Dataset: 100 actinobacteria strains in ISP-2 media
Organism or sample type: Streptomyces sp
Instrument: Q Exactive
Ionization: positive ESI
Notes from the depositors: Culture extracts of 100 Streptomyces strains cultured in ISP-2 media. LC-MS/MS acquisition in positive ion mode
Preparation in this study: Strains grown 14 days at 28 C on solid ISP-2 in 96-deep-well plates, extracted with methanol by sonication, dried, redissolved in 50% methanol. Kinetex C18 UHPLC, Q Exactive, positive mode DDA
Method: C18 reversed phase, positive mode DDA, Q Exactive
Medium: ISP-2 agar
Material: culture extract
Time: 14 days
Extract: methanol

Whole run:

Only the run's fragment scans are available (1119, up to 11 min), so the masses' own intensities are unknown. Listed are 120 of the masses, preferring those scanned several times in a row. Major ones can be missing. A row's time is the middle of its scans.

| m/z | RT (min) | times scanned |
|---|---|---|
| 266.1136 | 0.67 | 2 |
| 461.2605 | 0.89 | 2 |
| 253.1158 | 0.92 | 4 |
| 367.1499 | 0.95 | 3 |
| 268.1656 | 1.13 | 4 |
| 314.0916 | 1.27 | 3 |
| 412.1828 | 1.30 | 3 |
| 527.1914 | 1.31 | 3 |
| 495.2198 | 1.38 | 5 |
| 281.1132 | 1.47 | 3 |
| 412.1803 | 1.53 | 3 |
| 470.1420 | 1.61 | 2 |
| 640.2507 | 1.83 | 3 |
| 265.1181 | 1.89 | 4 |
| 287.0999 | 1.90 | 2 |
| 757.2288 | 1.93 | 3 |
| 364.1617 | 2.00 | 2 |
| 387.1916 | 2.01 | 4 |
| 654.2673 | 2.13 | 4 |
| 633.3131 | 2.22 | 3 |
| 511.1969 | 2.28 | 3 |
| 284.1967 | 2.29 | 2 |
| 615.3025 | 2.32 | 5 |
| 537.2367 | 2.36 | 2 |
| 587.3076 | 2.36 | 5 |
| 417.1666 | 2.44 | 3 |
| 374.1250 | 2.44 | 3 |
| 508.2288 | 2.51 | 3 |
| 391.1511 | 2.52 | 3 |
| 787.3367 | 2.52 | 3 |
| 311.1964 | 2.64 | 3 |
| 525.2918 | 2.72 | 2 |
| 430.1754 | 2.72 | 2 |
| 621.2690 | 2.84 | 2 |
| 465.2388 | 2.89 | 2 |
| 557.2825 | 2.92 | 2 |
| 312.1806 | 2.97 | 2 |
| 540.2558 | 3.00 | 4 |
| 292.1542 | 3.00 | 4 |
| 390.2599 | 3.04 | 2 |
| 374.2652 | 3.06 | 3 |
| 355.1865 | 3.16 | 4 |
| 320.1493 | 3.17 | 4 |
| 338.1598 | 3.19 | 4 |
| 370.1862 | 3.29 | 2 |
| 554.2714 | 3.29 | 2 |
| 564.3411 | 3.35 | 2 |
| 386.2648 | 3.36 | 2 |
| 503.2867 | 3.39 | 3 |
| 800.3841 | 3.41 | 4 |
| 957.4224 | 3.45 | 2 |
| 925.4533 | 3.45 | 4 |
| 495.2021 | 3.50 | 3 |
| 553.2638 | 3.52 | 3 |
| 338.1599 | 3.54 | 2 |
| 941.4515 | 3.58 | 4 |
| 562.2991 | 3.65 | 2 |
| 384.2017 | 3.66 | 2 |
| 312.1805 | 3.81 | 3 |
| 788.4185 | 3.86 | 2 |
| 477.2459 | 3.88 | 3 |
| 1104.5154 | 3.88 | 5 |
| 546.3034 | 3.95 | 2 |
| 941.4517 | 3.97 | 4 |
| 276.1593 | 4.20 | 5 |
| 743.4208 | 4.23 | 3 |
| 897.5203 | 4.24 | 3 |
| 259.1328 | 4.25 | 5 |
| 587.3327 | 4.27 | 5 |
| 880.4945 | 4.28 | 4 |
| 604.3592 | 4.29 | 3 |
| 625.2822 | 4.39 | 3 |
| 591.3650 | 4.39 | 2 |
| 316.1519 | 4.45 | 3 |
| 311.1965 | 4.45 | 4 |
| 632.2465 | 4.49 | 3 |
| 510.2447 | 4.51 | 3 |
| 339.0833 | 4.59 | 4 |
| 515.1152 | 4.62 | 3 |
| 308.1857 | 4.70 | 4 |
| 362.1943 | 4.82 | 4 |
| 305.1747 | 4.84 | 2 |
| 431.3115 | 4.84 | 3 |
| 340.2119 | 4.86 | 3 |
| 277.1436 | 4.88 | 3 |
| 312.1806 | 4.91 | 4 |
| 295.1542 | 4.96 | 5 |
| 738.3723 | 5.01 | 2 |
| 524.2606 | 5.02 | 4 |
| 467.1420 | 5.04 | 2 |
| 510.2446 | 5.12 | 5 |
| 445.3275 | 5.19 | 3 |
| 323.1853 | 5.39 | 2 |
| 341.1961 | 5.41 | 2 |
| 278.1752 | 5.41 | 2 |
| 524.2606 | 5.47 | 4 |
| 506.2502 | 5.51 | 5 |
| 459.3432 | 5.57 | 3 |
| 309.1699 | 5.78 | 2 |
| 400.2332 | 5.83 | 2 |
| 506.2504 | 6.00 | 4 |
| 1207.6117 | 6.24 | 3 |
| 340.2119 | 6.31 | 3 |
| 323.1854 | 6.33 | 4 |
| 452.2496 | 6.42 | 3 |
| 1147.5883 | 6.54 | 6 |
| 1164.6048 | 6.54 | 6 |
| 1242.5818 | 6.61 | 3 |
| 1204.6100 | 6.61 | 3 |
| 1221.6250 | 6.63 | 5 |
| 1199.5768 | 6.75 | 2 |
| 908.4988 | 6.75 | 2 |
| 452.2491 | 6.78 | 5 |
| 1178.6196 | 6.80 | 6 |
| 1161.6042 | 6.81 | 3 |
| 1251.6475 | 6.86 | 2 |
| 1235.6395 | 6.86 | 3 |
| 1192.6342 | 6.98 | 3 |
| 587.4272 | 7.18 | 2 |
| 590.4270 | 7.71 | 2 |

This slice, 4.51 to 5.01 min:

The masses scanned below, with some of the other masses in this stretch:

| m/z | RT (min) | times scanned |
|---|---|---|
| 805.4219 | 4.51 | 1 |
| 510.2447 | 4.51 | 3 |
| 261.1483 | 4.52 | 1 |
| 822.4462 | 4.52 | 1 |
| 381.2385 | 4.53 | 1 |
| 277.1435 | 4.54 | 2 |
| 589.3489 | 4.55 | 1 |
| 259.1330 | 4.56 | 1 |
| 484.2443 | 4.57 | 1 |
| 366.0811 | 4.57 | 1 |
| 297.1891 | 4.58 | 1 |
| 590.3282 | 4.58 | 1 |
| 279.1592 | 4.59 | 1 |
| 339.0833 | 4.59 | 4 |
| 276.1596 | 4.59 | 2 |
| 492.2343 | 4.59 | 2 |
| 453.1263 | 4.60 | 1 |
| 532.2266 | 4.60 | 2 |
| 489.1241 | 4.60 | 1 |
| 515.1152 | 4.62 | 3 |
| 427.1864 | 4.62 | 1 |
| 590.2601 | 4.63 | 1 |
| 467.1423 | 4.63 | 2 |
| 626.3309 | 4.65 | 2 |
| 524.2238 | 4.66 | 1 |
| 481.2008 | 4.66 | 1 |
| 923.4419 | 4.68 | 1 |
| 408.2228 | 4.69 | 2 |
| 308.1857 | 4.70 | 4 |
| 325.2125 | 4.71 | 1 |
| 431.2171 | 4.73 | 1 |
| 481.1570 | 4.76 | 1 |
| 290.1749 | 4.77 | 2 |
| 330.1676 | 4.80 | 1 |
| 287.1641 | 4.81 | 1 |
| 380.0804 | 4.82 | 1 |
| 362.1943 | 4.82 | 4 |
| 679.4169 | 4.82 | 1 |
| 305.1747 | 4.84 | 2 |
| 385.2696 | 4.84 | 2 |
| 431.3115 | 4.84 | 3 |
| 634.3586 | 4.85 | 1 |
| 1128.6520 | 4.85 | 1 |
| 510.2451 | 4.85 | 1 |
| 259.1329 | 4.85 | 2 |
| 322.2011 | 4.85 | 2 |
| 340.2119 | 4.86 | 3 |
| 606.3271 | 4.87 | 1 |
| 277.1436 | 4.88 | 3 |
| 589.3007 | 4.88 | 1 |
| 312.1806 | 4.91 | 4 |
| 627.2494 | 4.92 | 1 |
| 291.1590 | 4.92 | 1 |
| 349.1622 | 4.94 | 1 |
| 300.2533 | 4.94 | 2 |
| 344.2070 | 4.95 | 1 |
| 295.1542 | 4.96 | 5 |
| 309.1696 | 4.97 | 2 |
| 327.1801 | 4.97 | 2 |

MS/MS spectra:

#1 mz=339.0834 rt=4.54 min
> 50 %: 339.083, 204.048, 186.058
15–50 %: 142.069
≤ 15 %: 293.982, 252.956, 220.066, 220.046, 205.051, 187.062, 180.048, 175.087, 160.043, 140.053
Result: [M+H]+ of C15H18N2O3S2; a weak lead is Thiazostatin B, CN1C(C2CSC(c3ccccc3O)=N2)SCC1(C)C(=O)O or something close to it. Likely class: Carboxylic acids and derivatives.
Assigned peaks:
140.053 = C7H10NS+
142.069 = C7H12NS+
160.043 = C6H10NO2S+
180.048 = C9H10NOS+
186.058 = C8H12NO2S+
204.048 = C11H10NOS+
220.046 = C8H14NO2S2+
339.083 = C15H19N2O3S2+ (precursor)

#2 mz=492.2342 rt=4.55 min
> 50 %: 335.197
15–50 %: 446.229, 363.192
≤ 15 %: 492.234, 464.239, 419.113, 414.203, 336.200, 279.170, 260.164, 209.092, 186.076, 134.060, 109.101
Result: Likely formula C24H33N3O8 ([M+H]+, ion C24H34N3O8+).
Assigned peaks:
109.101 = C8H13+
134.060 = C8H8NO+
186.076 = C8H12NO4+
209.092 = C10H13N2O3+
260.164 = C16H22NO2+
279.170 = C15H23N2O3+
335.197 = C18H27N2O4+
363.192 = C19H27N2O5+
414.203 = C22H28N3O5+ (loss of C2H6O3)
446.229 = C23H32N3O6+ (loss of CH2O2)
464.239 = C23H34N3O7+ (loss of CO)
492.234 = C24H34N3O8+ (precursor)

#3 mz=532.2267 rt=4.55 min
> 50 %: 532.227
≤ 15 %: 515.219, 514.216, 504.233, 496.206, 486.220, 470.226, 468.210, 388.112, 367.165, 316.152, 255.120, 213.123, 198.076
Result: Likely formula C24H35N3O9 ([M+Na]+, ion C24H35N3NaO9+). Likely class: Carboxylic acids and derivatives. Another ion of the same compound would help confirm this.
Assigned peaks:
198.076 = C9H12NO4+
213.123 = C10H17N2O3+
388.112 = C16H19N3NaO7+
468.210 = C23H31N3NaO6+ (loss of CH2O2 + H2O)
470.226 = C23H33N3NaO6+ (loss of CH2O3)
486.220 = C23H33N3NaO7+ (loss of CH2O2)
504.233 = C23H35N3NaO8+ (loss of CO)
514.216 = C24H33N3NaO8+ (loss of H2O)
532.227 = C24H35N3NaO9+ (precursor)

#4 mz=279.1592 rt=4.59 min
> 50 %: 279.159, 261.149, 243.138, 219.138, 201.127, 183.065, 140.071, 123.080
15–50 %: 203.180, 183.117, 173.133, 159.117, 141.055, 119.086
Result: Likely formula C16H22O4 ([M+H]+, ion C16H23O4+).
Assigned peaks:
119.086 = C9H11+
123.080 = C8H11O+
141.055 = C7H9O3+
159.117 = C12H15+
173.133 = C13H17+
183.065 = C9H11O4+ (loss of C7H12)
183.117 = C14H15+
201.127 = C14H17O+ (loss of C2H6O3)
219.138 = C14H19O2+ (loss of C2H4O2)
243.138 = C16H19O2+ (loss of 2 H2O)
261.149 = C16H21O3+ (loss of H2O)
279.159 = C16H23O4+ (precursor)

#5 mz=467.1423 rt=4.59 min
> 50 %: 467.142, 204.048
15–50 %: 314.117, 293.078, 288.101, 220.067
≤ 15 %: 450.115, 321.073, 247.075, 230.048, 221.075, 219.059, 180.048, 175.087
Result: Likely formula C20H26N4O5S2 ([M+H]+, ion C20H27N4O5S2+). Likely class: Carboxylic acids and derivatives.
Assigned peaks:
175.087 = C10H11N2O+
180.048 = C9H10NOS+
204.048 = C11H10NOS+
219.059 = C11H11N2OS+
220.067 = C11H12N2OS+•
221.075 = C11H13N2OS+
230.048 = C9H12NO4S+
293.078 = C14H17N2OS2+
314.117 = C13H20N3O4S+
321.073 = C15H17N2O2S2+
450.115 = C20H24N3O5S2+ (loss of NH3)
467.142 = C20H27N4O5S2+ (precursor)

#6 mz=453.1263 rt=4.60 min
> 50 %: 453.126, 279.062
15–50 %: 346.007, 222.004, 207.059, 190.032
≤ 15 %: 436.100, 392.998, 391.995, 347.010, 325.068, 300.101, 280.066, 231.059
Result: Tentative composition C19H25N4O5S2+.
Assigned peaks:
190.032 = C10H8NOS+
207.059 = C10H11N2OS+
222.004 = C10H8NOS2+
279.062 = C13H15N2OS2+
300.101 = C12H18N3O4S+
325.068 = C14H17N2O3S2+
436.100 = C19H22N3O5S2+ (loss of NH3)
453.126 = C19H25N4O5S2+ (precursor)

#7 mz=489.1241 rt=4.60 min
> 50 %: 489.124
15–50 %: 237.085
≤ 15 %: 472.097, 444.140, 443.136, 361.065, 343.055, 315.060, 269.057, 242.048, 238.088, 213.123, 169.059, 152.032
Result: Appears at about the same time as scan 5, and together they fit one molecule, C20H26N4O5S2, as [M+H]+ there and [M+Na]+ here. The ion is then C20H26N4NaO5S2+.
Assigned peaks:
213.123 = C10H17N2O3+
242.048 = C10H12NO4S+
443.136 = C19H24N4NaO5S+ (loss of CH2S)
472.097 = C20H23N3NaO5S2+ (loss of NH3)
489.124 = C20H26N4NaO5S2+ (precursor)

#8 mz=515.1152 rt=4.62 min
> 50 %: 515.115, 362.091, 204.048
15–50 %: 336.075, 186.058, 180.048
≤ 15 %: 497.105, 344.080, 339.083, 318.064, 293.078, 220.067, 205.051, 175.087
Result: Likely formula C21H26N2O9S2 ([M+H]+, ion C21H27N2O9S2+). Likely class: Carboxylic acids and derivatives.
Assigned peaks:
175.087 = C10H11N2O+
180.048 = C9H10NOS+
186.058 = C8H12NO2S+
204.048 = C11H10NOS+
220.067 = C11H12N2OS+•
318.064 = C12H16NO7S+
336.075 = C12H18NO8S+
339.083 = C15H19N2O3S2+
344.080 = C14H18NO7S+
362.091 = C14H20NO8S+
497.105 = C21H25N2O8S2+ (loss of H2O)
515.115 = C21H27N2O9S2+ (precursor)

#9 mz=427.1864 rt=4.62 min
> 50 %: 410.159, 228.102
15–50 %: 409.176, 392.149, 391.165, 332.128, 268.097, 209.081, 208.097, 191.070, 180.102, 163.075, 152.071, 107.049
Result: Likely formula C23H26N2O6 ([M+H]+, ion C23H27N2O6+).
Assigned peaks:
107.049 = C7H7O+
152.071 = C8H10NO2+
163.075 = C10H11O2+
180.102 = C10H14NO2+
191.070 = C11H11O3+
208.097 = C11H14NO3+
209.081 = C11H13O4+
228.102 = C14H14NO2+
268.097 = C16H14NO3+
332.128 = C21H18NO3+
391.165 = C23H23N2O4+ (loss of 2 H2O)
392.149 = C23H22NO5+ (loss of H2O + NH3)
409.176 = C23H25N2O5+ (loss of H2O)
410.159 = C23H24NO6+ (loss of NH3)

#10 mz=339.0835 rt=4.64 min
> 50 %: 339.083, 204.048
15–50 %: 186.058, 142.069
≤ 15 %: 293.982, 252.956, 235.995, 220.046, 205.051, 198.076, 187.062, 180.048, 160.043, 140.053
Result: [M+H]+ of C15H18N2O3S2; a weak lead is Thiazostatin B, CN1C(C2CSC(c3ccccc3O)=N2)SCC1(C)C(=O)O or something close to it. Likely class: Carboxylic acids and derivatives.
Assigned peaks:
140.053 = C7H10NS+
142.069 = C7H12NS+
160.043 = C6H10NO2S+
180.048 = C9H10NOS+
186.058 = C8H12NO2S+
204.048 = C11H10NOS+
220.046 = C8H14NO2S2+
339.083 = C15H19N2O3S2+ (precursor)

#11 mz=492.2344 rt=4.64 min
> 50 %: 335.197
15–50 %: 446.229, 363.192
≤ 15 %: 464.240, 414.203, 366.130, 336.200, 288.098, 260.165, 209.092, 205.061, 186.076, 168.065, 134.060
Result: Likely formula C24H33N3O8 ([M+H]+, ion C24H34N3O8+).
Assigned peaks:
134.060 = C8H8NO+
168.065 = C8H10NO3+
186.076 = C8H12NO4+
205.061 = C10H9N2O3+
209.092 = C10H13N2O3+
260.165 = C16H22NO2+
288.098 = C14H14N3O4+
335.197 = C18H27N2O4+
363.192 = C19H27N2O5+
366.130 = C16H20N3O7+
414.203 = C22H28N3O5+ (loss of C2H6O3)
446.229 = C23H32N3O6+ (loss of CH2O2)
464.240 = C23H34N3O7+ (loss of CO)

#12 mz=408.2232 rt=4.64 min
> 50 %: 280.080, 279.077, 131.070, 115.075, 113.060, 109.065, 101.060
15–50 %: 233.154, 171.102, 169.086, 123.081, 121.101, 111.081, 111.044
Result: Likely formula C18H30O9 ([M+NH4]+, ion C18H34NO9+).
Assigned peaks:
101.060 = C5H9O2+
109.065 = C7H9O+
111.044 = C6H7O2+
111.081 = C7H11O+
113.060 = C6H9O2+
115.075 = C6H11O2+
121.101 = C9H13+
123.081 = C8H11O+
131.070 = C6H11O3+
169.086 = C9H13O3+
171.102 = C9H15O3+
233.154 = C15H21O2+

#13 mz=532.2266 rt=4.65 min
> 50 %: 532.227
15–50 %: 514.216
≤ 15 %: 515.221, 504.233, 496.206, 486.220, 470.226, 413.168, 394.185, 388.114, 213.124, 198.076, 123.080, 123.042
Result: Likely formula C24H35N3O9 ([M+Na]+, ion C24H35N3NaO9+). Likely class: Carboxylic acids and derivatives. Another ion of the same compound would help confirm this.
Assigned peaks:
123.042 = C5H8NaO2+
123.080 = C8H11O+
198.076 = C9H12NO4+
213.124 = C10H17N2O3+
413.168 = C20H26N2NaO6+
470.226 = C23H33N3NaO6+ (loss of CH2O3)
486.220 = C23H33N3NaO7+ (loss of CH2O2)
504.233 = C23H35N3NaO8+ (loss of CO)
514.216 = C24H33N3NaO8+ (loss of H2O)
532.227 = C24H35N3NaO9+ (precursor)

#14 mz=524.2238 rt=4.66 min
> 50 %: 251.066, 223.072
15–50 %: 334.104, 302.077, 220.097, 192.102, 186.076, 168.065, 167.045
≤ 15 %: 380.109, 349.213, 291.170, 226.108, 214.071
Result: Formula candidates: C24H34N3O10+, score 0.45; C25H38N3O5S2+, score 0.13.

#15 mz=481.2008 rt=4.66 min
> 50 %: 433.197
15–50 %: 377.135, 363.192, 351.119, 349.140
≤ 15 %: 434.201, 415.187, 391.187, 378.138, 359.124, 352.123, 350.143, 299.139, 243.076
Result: Formula candidates: C23H33N2O7S+, score 0.38. Mass differences fit CH4S to 433.197.

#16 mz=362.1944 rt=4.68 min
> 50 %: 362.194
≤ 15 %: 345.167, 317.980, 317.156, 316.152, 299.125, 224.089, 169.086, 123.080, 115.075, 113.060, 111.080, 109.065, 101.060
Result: Tentative composition C18H29NNaO5+.
Ranked candidates for C18H29NO5 [M+Na]+:
CCOC1OC(C(=O)N2CCOCC2)=CC(C2CC2)C1CCCO (38%)
none of these (62%)
Assigned peaks:
101.060 = C5H9O2+
109.065 = C7H9O+
111.080 = C7H11O+
113.060 = C6H9O2+
123.080 = C8H11O+
169.086 = C9H13O3+
224.089 = C9H15NNaO4+
316.152 = C16H23NNaO4+ (loss of C2H6O)
345.167 = C18H26NaO5+ (loss of NH3)
362.194 = C18H29NNaO5+ (precursor)

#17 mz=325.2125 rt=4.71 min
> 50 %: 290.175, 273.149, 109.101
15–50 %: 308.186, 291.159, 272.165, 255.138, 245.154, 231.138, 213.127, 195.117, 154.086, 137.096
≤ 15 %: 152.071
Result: Likely formula C17H25NO4 ([M+NH4]+, ion C17H29N2O4+).
Ranked candidates for C17H25NO4 [M+NH4]+:
9-Methylstreptimidone, CC=CC(C)=CC(C)C(=O)CC(O)CC1CC(=O)NC(=O)C1 (5%)
Antibiotic S 632-C, CC=CC(C)=CC(C)C(=O)CC1CC(CC(N)=O)CC(=O)O1 (5%)
none of these (90%)
Assigned peaks:
109.101 = C8H13+
137.096 = C9H13O+
152.071 = C8H10NO2+
154.086 = C8H12NO2+
195.117 = C15H15+
213.127 = C15H17O+
231.138 = C15H19O2+
245.154 = C16H21O2+
272.165 = C17H22NO2+ (loss of 2 H2O + NH3)
290.175 = C17H24NO3+ (loss of H2O + NH3)
308.186 = C17H26NO4+ (loss of NH3)

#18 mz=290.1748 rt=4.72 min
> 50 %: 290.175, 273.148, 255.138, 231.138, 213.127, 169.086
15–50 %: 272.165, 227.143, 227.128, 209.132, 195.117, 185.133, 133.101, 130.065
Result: Appears at about the same time as scan 17, and the two masses fit one molecule, C17H25NO4, as [M+NH4]+ there and [M+H-H2O]+ here. So this ion is probably C17H24NO3+.
Assigned peaks:
130.065 = C9H8N+
133.101 = C10H13+
169.086 = C9H13O3+
185.133 = C14H17+
195.117 = C15H15+
209.132 = C16H17+
213.127 = C15H17O+ (loss of C2H7NO2)
227.143 = C16H19O+ (loss of CH5NO2)
231.138 = C15H19O2+ (loss of C2H5NO)
255.138 = C17H19O2+ (loss of H2O + NH3)
272.165 = C17H22NO2+ (loss of H2O)
273.148 = C17H21O3+ (loss of NH3)
290.175 = C17H24NO3+ (precursor)

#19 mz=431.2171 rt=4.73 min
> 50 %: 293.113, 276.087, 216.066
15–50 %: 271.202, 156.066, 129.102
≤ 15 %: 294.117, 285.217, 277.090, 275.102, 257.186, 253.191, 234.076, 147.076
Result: Likely formula C23H30N2O6 ([M+H]+, ion C23H31N2O6+).
Assigned peaks:
129.102 = C6H13N2O+
147.076 = C5H11N2O3+
156.066 = C7H10NO3+
216.066 = C12H10NO3+
234.076 = C12H12NO4+
253.191 = C14H25N2O2+
257.186 = C13H25N2O3+
276.087 = C14H14NO5+
293.113 = C14H17N2O5+

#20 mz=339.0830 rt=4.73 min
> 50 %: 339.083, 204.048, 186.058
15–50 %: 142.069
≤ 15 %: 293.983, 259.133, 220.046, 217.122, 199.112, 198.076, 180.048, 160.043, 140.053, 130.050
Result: Likely formula C15H18N2O3S2 ([M+H]+, ion C15H19N2O3S2+). Likely class: Carboxylic acids and derivatives.
Assigned peaks:
130.050 = C5H8NO3+
140.053 = C7H10NS+
142.069 = C7H12NS+
160.043 = C6H10NO2S+
180.048 = C9H10NOS+
186.058 = C8H12NO2S+
199.112 = C14H15O+
204.048 = C11H10NOS+
217.122 = C14H17O2+
220.046 = C8H14NO2S2+
339.083 = C15H19N2O3S2+ (precursor)

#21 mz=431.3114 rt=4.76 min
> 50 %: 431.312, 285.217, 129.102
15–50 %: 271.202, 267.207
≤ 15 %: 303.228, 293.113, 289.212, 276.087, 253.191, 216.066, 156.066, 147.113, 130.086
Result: Likely formula C22H42N2O6 ([M+H]+, ion C22H43N2O6+). Likely class: Carboxylic acids and derivatives.
Assigned peaks:
129.102 = C6H13N2O+
130.086 = C6H12NO2+
147.113 = C6H15N2O2+
156.066 = C7H10NO3+
253.191 = C14H25N2O2+
267.207 = C15H27N2O2+
271.202 = C14H27N2O3+
285.217 = C15H29N2O3+
289.212 = C14H29N2O4+
303.228 = C15H31N2O4+
431.312 = C22H43N2O6+ (precursor)

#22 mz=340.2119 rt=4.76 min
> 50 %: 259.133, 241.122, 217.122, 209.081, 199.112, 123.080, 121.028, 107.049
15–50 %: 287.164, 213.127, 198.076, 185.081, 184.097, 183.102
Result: The ion is C18H30NO5+.
Assigned peaks:
107.049 = C7H7O+
121.028 = C7H5O2+
123.080 = C8H11O+
183.102 = C10H15O3+
184.097 = C9H14NO3+
185.081 = C9H13O4+
198.076 = C9H12NO4+
209.081 = C11H13O4+
213.127 = C15H17O+
241.122 = C16H17O2+
259.133 = C16H19O3+
287.164 = C18H23O3+ (loss of 2 H2O + NH3)

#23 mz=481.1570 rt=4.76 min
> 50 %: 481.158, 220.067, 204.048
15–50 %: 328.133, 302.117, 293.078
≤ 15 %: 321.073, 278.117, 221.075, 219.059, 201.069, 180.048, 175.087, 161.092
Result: Tentative composition C21H29N4O5S2+.
Assigned peaks:
161.092 = C6H13N2O3+
175.087 = C10H11N2O+
180.048 = C9H10NOS+
204.048 = C11H10NOS+
219.059 = C11H11N2OS+
220.067 = C11H12N2OS+•
221.075 = C11H13N2OS+
293.078 = C14H17N2OS2+
321.073 = C15H17N2O2S2+
328.133 = C14H22N3O4S+
481.158 = C21H29N4O5S2+ (precursor)

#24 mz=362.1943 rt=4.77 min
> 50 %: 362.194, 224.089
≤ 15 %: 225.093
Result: The ion is C18H29NNaO5+. Another ion of the same compound would help confirm this.
Assigned peaks:
224.089 = C9H15NNaO4+
362.194 = C18H29NNaO5+ (precursor)

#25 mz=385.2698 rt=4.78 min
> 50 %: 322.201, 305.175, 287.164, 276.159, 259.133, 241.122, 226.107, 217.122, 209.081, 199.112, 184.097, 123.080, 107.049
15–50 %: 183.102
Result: Tentative composition C20H37N2O5+. This scan alone may not settle the call.
Assigned peaks:
107.049 = C7H7O+
123.080 = C8H11O+
183.102 = C10H15O3+
184.097 = C9H14NO3+
199.112 = C14H15O+
209.081 = C11H13O4+
226.107 = C11H16NO4+
322.201 = C18H28NO4+

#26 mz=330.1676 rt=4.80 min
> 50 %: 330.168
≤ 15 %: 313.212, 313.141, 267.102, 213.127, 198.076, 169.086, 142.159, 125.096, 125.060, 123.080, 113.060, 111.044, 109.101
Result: Tentative composition C17H25NNaO4+.
Assigned peaks:
109.101 = C8H13+
111.044 = C6H7O2+
113.060 = C6H9O2+
123.080 = C8H11O+
125.060 = C7H9O2+
125.096 = C8H13O+
142.159 = C9H20N+
169.086 = C9H13O3+
198.076 = C9H12NO4+
213.127 = C15H17O+
313.141 = C17H22NaO4+ (loss of NH3)
330.168 = C17H25NNaO4+ (precursor)

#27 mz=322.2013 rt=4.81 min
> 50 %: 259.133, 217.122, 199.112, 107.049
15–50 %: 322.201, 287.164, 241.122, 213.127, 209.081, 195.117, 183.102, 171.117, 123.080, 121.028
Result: Likely formula C18H27NO4 ([M+H]+, ion C18H28NO4+).
Ranked candidates for C18H27NO4 [M+H]+:
C=CC(C)=CC(C)C(=O)C=CCC(CC(N)=O)CC(=O)OCC (in silico) (10%)
none of these (90%)
Assigned peaks:
107.049 = C7H7O+
121.028 = C7H5O2+
123.080 = C8H11O+
171.117 = C13H15+
183.102 = C10H15O3+
195.117 = C15H15+
209.081 = C11H13O4+
213.127 = C15H17O+
217.122 = C14H17O2+
241.122 = C16H17O2+
259.133 = C16H19O3+
287.164 = C18H23O3+ (loss of H2O + NH3)
322.201 = C18H28NO4+ (precursor)

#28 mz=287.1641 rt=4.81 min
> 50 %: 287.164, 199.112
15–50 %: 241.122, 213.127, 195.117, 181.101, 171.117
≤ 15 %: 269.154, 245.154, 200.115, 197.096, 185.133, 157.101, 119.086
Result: The ion is C18H23O3+.
Assigned peaks:
119.086 = C9H11+
157.101 = C12H13+
171.117 = C13H15+
181.101 = C14H13+
185.133 = C14H17+
195.117 = C15H15+ (loss of C3H8O3)
197.096 = C14H13O+ (loss of C4H10O2)
199.112 = C14H15O+ (loss of C4H8O2)
213.127 = C15H17O+ (loss of C3H6O2)
241.122 = C16H17O2+ (loss of C2H6O)
245.154 = C16H21O2+ (loss of C2H2O)
269.154 = C18H21O2+ (loss of H2O)
287.164 = C18H23O3+ (precursor)

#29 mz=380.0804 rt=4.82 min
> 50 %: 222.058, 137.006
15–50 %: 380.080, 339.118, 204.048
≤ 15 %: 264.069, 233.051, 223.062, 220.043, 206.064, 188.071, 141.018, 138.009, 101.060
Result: Formula candidates: C17H18NO7S+, score 0.88. Top candidate: [M+H]+ of C17H17NO7S. If C17H18NO7S+: peaks explained: 264.069 C13H14NO3S+, 222.058 C11H12NO2S+, 206.064 C11H12NOS+, 204.048 C11H10NOS+, 188.071 C11H10NO2+, 141.018 C6H5O4+, 137.006 C7H5OS+, 101.060 C5H9O2+. Mass differences fit C6H8O6 to 204.048.

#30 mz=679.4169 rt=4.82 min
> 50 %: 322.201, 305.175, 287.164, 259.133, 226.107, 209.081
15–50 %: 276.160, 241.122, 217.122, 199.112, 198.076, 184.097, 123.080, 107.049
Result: Tentative composition C36H59N2O10+.
Assigned peaks:
107.049 = C7H7O+
123.080 = C8H11O+
184.097 = C9H14NO3+
198.076 = C9H12NO4+
199.112 = C14H15O+
209.081 = C11H13O4+
217.122 = C14H17O2+
226.107 = C11H16NO4+
241.122 = C16H17O2+
259.133 = C16H19O3+
276.160 = C16H22NO3+
287.164 = C18H23O3+
305.175 = C18H25O4+
322.201 = C18H28NO4+

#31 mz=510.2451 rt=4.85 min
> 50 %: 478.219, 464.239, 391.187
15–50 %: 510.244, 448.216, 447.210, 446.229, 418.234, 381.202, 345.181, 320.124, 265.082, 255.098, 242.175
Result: Likely formula C24H35N3O9 ([M+H]+, ion C24H36N3O9+).
Assigned peaks:
242.175 = C13H24NO3+
255.098 = C11H15N2O5+
265.082 = C12H13N2O5+
320.124 = C15H18N3O5+
345.181 = C19H25N2O4+
381.202 = C19H29N2O6+
391.187 = C20H27N2O6+
418.234 = C22H32N3O5+ (loss of C2H4O4)
446.229 = C23H32N3O6+ (loss of CH2O2 + H2O)
464.239 = C23H34N3O7+ (loss of CH2O2)
478.219 = C23H32N3O8+ (loss of CH4O)
510.244 = C24H36N3O9+ (precursor)

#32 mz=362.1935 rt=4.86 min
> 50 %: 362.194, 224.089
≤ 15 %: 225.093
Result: Tentative composition C18H29NNaO5+. This scan alone may not settle the call.
Assigned peaks:
224.089 = C9H15NNaO4+
362.194 = C18H29NNaO5+ (precursor)

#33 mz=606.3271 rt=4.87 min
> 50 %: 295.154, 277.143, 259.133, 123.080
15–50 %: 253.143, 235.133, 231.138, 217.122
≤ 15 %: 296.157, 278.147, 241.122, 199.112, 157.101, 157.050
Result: The ion is C32H48NO10+. Another ion of the same compound would help confirm this.
Assigned peaks:
123.080 = C8H11O+
157.050 = C7H9O4+
157.101 = C12H13+
199.112 = C14H15O+
217.122 = C14H17O2+
231.138 = C15H19O2+
235.133 = C14H19O3+
241.122 = C16H17O2+
253.143 = C14H21O4+
259.133 = C16H19O3+
277.143 = C16H21O4+
295.154 = C16H23O5+

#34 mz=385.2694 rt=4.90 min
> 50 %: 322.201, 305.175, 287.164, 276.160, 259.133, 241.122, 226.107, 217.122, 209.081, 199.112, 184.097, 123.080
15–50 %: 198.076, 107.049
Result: Fragments with one fitting formula: 123.080 C8H11O+, 107.049 C7H7O+.

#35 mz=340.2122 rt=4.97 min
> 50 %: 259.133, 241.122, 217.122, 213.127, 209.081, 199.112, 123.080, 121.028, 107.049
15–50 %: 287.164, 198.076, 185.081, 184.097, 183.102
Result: The ion is C18H30NO5+.
Assigned peaks:
107.049 = C7H7O+
121.028 = C7H5O2+
123.080 = C8H11O+
183.102 = C10H15O3+
184.097 = C9H14NO3+
185.081 = C9H13O4+
198.076 = C9H12NO4+
209.081 = C11H13O4+
213.127 = C15H17O+
241.122 = C16H17O2+
259.133 = C16H19O3+
287.164 = C18H23O3+ (loss of 2 H2O + NH3)

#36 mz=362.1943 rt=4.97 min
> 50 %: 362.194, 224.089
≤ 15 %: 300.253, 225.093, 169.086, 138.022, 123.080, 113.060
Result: Tentative composition C18H29NNaO5+.
Assigned peaks:
224.089 = C9H15NNaO4+
362.194 = C18H29NNaO5+ (precursor)

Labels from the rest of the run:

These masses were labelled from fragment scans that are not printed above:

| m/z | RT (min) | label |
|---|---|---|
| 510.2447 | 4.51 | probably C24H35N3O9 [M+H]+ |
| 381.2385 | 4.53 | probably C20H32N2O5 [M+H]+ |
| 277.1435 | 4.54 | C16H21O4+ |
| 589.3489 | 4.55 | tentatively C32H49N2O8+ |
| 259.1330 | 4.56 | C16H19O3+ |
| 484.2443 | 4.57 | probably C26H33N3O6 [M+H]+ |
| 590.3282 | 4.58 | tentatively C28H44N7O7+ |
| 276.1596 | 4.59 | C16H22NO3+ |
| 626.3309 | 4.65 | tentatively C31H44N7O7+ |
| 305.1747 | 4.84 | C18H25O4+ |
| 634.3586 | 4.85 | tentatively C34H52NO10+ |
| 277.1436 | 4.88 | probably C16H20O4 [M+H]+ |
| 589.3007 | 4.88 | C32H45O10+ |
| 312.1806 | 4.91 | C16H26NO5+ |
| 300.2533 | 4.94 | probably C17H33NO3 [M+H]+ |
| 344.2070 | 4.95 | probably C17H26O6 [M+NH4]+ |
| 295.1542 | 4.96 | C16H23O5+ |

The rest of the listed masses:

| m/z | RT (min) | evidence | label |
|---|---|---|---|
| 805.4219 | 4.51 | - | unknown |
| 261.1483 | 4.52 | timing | probably [M+H-H2O]+ of the molecule that gives 279.1592 (C16H22O4) |
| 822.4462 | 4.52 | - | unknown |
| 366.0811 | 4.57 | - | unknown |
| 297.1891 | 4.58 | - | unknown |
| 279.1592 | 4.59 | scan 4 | probably C16H22O4 [M+H]+ |
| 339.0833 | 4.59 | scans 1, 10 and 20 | tentatively Thiazostatin B or an isomer, C15H18N2O3S2 [M+H]+ |
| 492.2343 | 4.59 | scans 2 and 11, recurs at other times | probably C24H33N3O8 [M+H]+ (perhaps background, or a peak's tail) |
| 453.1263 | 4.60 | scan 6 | tentatively C19H25N4O5S2+ |
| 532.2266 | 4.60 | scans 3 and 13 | probably C24H35N3O9 [M+Na]+ |
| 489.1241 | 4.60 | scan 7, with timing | probably [M+Na]+ of the molecule that gives 467.1423 (C20H26N4O5S2) |
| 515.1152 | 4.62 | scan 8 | probably C21H26N2O9S2 [M+H]+ |
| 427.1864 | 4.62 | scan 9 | probably C23H26N2O6 [M+H]+ |
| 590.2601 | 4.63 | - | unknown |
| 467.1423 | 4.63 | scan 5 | probably C20H26N4O5S2 [M+H]+ |
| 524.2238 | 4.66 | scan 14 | unknown |
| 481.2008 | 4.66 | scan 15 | unknown |
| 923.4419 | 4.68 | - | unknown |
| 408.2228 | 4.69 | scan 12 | probably C18H30O9 [M+NH4]+ |
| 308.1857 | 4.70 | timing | probably [M+H]+ of the molecule that gives 325.2125 (C17H25NO4) |
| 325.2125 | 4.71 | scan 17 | probably C17H25NO4 [M+NH4]+ |
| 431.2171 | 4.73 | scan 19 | probably C23H30N2O6 [M+H]+ |
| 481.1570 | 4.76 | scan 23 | tentatively C21H29N4O5S2+ |
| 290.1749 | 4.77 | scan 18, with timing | probably [M+H-H2O]+ of the molecule that gives 325.2125 (C17H25NO4) |
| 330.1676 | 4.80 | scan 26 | tentatively C17H25NNaO4+ |
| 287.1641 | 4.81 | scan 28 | C18H23O3+ |
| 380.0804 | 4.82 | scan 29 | unknown |
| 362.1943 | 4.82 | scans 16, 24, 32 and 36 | tentatively C18H29NNaO5+ |
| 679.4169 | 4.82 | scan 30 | tentatively C36H59N2O10+ |
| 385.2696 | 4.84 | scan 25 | tentatively C20H37N2O5+ |
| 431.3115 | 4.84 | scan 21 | probably C22H42N2O6 [M+H]+ |
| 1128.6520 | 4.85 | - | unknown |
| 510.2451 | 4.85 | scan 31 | probably C24H35N3O9 [M+H]+ |
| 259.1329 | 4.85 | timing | probably [M+H-H2O]+ of the molecule that gives 277.1436 (C16H20O4) |
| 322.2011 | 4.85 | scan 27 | probably C18H27NO4 [M+H]+ |
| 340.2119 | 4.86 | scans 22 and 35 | C18H30NO5+ |
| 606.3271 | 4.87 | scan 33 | probably C32H48NO10+ |
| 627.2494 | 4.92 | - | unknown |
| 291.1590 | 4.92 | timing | probably [M+H-2H2O]+ of the molecule that gives 344.2070 (C17H26O6) |
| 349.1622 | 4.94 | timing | probably [M+Na]+ of the molecule that gives 344.2070 (C17H26O6) |
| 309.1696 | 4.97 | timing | probably [M+H-H2O]+ of the molecule that gives 344.2070 (C17H26O6) |
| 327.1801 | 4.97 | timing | probably [M+H]+ of the molecule that gives 344.2070 (C17H26O6) |

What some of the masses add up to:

- At 4.59 min, 2 masses probably come from one molecule, C16H22O4: 279.1592 [M+H]+ and 261.1483 [M+H-H2O]+.
- At 4.63 min, 2 masses probably come from one molecule, C20H26N4O5S2: 467.1423 [M+H]+ and 489.1241 [M+Na]+.
- At 4.71 min, 3 masses probably come from one molecule, C17H25NO4: 325.2125 [M+NH4]+, 308.1857 [M+H]+ and 290.1749 [M+H-H2O]+.
- At 4.88 min, 2 masses probably come from one molecule, C16H20O4: 277.1436 [M+H]+ and 259.1329 [M+H-H2O]+.
- At 4.95 min, 5 masses probably come from one molecule, C17H26O6: 344.2070 [M+NH4]+, 327.1801 [M+H]+, 349.1622 [M+Na]+, 309.1696 [M+H-H2O]+ and 291.1590 [M+H-2H2O]+.